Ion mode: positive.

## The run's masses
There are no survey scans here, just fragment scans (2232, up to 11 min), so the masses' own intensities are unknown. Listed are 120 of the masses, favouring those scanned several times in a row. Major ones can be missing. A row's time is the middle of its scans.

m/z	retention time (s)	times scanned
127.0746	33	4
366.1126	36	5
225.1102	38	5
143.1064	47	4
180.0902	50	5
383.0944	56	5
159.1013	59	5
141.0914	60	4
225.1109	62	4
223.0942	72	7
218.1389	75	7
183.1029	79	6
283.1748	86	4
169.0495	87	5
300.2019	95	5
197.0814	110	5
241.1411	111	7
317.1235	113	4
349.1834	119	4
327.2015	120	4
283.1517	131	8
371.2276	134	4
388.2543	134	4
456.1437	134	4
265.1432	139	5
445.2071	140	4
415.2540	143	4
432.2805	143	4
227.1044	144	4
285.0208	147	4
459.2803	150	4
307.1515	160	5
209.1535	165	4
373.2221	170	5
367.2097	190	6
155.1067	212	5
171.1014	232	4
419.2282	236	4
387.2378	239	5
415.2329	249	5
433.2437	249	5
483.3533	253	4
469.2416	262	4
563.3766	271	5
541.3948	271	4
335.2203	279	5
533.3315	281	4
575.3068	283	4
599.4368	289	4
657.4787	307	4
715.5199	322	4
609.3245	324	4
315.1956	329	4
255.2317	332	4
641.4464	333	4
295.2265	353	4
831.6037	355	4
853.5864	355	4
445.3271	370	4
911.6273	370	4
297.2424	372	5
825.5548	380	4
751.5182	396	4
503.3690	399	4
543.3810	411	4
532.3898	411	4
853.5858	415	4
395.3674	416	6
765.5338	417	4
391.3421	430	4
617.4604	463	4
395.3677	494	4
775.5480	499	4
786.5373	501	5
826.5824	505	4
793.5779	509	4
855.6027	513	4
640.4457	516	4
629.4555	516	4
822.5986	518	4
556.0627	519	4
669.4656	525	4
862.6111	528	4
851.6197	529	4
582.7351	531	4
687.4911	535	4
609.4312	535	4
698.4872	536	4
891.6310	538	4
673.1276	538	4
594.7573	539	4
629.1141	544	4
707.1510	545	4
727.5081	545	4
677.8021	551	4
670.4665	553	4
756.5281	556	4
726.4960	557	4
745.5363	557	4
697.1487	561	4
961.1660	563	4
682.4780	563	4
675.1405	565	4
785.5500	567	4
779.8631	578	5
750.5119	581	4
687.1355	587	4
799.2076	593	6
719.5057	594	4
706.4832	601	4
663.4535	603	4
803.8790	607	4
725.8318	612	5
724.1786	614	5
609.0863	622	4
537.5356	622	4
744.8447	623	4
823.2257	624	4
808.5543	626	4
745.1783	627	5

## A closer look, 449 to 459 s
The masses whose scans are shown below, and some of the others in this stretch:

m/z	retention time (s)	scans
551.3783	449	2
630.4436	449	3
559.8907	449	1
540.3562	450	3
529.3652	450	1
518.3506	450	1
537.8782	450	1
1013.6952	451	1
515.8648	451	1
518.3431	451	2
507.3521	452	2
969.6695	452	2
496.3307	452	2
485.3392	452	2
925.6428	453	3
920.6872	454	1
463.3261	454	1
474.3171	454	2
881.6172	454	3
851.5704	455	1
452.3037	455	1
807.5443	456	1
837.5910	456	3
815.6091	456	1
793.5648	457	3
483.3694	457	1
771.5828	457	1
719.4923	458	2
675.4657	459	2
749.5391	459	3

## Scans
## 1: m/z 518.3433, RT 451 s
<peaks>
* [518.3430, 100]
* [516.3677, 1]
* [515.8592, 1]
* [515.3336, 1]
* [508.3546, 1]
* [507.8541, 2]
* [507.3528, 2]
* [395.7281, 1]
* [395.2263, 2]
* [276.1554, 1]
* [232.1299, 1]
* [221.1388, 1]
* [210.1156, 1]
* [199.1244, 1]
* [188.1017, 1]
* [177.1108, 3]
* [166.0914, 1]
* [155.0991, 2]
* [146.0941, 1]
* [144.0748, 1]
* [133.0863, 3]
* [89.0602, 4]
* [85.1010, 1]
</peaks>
Fragments with one fitting formula: 133.0863 C6H13O3+, 85.1010 C6H13+. Often a marker: 133.0863 (polyethylene glycol unit); isomers are possible.

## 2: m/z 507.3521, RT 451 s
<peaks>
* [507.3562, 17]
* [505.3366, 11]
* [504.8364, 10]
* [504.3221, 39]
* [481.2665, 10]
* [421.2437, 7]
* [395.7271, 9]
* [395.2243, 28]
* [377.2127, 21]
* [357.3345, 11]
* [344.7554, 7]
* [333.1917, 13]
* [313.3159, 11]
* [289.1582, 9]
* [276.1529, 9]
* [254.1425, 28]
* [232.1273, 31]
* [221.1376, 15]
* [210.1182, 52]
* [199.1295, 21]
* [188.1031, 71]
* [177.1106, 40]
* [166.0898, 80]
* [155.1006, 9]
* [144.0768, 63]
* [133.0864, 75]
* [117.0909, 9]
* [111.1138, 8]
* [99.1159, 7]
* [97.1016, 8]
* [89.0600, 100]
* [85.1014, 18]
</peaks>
Fragments with one fitting formula: 144.0768 C5H10N3O2+, 133.0864 C6H13O3+, 117.0909 C6H13O2+, 97.1016 C7H13+, 89.0600 C4H9O2+, 85.1014 C6H13+. Often a marker: 133.0864 (polyethylene glycol unit), 89.0600 (polyethylene glycol unit); isomers are possible.

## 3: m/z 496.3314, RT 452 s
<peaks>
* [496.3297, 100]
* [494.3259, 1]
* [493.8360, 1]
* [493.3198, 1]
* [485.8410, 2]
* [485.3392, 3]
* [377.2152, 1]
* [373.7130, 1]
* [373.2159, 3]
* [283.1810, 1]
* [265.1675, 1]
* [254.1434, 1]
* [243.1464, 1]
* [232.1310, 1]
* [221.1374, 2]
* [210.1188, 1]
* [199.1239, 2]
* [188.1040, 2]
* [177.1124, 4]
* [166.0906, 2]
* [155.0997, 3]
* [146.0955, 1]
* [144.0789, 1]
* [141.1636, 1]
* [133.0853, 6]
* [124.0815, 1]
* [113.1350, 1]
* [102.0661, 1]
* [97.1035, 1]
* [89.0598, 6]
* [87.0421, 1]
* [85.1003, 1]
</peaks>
Fragments with one fitting formula: 141.1636 C10H21+, 102.0661 C3H8N3O+, 89.0598 C4H9O2+. Often a marker: 89.0598 (polyethylene glycol unit); isomers are possible.

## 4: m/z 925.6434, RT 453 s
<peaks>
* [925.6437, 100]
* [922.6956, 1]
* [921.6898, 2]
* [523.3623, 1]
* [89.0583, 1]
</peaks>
Tentative composition C46H94NaO16+. This ion alone may not settle the call.

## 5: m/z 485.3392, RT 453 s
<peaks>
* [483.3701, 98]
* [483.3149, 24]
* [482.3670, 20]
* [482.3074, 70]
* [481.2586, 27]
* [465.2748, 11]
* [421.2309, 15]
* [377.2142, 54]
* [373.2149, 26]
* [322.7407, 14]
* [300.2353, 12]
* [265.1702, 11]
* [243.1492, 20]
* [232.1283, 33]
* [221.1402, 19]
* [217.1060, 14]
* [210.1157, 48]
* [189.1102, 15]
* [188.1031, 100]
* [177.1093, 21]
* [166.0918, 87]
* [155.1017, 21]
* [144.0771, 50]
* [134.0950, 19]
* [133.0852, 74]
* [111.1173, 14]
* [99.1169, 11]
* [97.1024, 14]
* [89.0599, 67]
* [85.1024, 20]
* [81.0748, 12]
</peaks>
Fragments with one fitting formula: 144.0771 C5H10N3O2+, 99.1169 C7H15+, 89.0599 C4H9O2+. Often a marker: 89.0599 (polyethylene glycol unit); isomers are possible.

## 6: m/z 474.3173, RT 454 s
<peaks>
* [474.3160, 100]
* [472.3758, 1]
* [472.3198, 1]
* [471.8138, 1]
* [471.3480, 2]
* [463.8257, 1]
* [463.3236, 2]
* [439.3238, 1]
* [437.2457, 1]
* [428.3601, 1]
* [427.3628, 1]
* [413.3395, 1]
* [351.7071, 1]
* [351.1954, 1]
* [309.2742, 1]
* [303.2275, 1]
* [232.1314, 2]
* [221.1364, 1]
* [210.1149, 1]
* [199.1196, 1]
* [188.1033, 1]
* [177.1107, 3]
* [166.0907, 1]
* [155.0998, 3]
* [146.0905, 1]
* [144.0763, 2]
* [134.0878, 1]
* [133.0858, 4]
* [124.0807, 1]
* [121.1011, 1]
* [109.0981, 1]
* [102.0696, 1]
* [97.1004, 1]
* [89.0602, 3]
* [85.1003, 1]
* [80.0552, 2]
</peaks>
Fragments with one fitting formula: 144.0763 C5H10N3O2+, 133.0858 C6H13O3+, 121.1011 C9H13+. Often a marker: 133.0858 (polyethylene glycol unit); isomers are possible.

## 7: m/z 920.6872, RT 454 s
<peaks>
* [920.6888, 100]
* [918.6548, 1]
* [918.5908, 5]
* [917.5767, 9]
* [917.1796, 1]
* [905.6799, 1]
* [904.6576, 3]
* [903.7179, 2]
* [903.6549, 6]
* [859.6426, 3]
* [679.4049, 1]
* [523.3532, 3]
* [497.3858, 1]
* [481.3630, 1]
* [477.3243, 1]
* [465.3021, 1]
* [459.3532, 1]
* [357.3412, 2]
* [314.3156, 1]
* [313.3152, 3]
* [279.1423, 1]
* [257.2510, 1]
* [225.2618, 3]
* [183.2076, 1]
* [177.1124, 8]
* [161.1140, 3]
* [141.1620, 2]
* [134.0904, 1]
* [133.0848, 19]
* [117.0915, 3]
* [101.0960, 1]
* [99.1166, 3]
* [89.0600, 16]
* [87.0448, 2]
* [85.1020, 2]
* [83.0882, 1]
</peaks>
Tentative composition C46H98NO16+. A better scan would help confirm this.

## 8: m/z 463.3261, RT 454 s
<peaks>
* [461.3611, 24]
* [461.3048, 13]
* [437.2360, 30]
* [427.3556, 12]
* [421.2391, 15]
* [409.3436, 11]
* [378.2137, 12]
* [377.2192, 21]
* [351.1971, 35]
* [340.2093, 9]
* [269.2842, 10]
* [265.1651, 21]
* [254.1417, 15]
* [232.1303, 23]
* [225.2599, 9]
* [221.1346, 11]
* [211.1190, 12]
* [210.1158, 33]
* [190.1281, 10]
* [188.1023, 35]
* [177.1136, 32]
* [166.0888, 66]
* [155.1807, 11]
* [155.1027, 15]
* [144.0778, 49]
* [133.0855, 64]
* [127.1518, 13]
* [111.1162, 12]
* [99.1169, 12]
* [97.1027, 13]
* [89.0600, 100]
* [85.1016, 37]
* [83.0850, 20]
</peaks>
Fragments with one fitting formula: 133.0855 C6H13O3+, 99.1169 C7H15+, 89.0600 C4H9O2+, 85.1016 C6H13+. Often a marker: 133.0855 (polyethylene glycol unit), 89.0600 (polyethylene glycol unit); isomers are possible.

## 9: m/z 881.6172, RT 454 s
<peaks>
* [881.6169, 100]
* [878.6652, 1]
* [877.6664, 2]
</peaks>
The ion is C44H90NaO15+. This ion alone may not settle the call.

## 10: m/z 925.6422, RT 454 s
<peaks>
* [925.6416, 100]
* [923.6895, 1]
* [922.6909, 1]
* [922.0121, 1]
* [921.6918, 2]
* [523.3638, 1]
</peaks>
Tentative composition C46H94NaO16+. This ion alone may not settle the call.

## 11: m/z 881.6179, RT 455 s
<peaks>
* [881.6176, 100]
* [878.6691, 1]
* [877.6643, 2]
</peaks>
Tentative composition C44H90NaO15+. This ion alone may not settle the call.

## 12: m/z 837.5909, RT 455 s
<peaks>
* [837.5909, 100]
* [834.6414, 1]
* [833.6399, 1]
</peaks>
Tentative composition C42H86NaO14+. This ion alone may not settle the call.

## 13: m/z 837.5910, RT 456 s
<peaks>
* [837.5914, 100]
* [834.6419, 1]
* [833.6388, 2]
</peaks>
The ion is C42H86NaO14+. This ion alone may not settle the call.

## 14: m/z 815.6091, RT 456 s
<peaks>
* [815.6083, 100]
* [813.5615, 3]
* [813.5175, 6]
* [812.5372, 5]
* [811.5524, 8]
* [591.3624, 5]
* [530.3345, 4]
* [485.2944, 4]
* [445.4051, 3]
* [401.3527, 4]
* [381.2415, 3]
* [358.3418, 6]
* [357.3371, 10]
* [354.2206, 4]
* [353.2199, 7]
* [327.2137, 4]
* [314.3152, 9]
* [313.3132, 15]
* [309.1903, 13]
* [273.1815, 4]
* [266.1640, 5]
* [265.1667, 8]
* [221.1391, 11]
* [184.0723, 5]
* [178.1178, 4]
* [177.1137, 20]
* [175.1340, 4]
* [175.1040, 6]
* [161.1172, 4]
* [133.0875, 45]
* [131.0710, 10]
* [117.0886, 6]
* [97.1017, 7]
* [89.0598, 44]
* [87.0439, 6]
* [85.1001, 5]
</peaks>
Tentative composition C42H87O14+. This ion alone may not settle the call.

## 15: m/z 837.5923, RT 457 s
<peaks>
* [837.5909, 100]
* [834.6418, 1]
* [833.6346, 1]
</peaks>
Tentative composition C42H86NaO14+. This ion alone may not settle the call.

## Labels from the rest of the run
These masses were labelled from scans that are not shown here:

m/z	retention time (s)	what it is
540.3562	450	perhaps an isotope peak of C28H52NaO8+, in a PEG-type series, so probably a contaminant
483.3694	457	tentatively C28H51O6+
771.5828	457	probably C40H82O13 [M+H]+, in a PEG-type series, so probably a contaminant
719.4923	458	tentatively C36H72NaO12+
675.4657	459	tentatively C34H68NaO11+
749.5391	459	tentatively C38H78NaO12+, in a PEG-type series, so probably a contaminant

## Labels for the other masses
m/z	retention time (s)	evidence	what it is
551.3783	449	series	likely an ethoxylated polymer, in a series 44.026 Da apart in neutral mass
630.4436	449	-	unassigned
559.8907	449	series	likely an ethoxylated polymer, in a series 44.026 Da apart in neutral mass
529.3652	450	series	likely an ethoxylated polymer, in a series 44.026 Da apart in neutral mass
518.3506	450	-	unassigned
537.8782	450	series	likely an ethoxylated polymer, in a series 44.026 Da apart in neutral mass
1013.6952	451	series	likely an ethoxylated polymer, in a series 44.026 Da apart in neutral mass
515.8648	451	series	likely an ethoxylated polymer, in a series 44.026 Da apart in neutral mass
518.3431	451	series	likely an ethoxylated polymer, in a series 44.026 Da apart in neutral mass
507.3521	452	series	likely an ethoxylated polymer, in a series 44.026 Da apart in neutral mass
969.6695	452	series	likely an ethoxylated polymer, in a series 44.026 Da apart in neutral mass
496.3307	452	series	likely an ethoxylated polymer, in a series 44.026 Da apart in neutral mass
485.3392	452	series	likely an ethoxylated polymer, in a series 44.026 Da apart in neutral mass
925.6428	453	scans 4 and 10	tentatively C46H94NaO16+, in a PEG-type series, so probably a contaminant
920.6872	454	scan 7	tentatively C46H98NO16+
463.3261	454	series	likely an ethoxylated polymer, in a series 44.026 Da apart in neutral mass
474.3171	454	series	likely an ethoxylated polymer, in a series 44.026 Da apart in neutral mass
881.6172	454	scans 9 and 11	probably C44H90NaO15+, in a PEG-type series, so probably a contaminant
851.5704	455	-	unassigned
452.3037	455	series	likely an ethoxylated polymer, in a series 44.026 Da apart in neutral mass
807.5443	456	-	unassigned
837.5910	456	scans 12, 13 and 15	tentatively C42H86NaO14+, in a PEG-type series, so probably a contaminant
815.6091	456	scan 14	tentatively C42H87O14+, in a PEG-type series, so probably a contaminant
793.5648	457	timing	probably [M+Na]+ of the molecule that gives 771.5828 (C40H82O13), in a PEG-type series, so probably a contaminant

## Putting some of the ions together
- At 457 s, 2 masses probably come from one molecule, C40H82O13, in a PEG-type series, so probably a contaminant: 771.5828 [M+H]+ and 793.5648 [M+Na]+.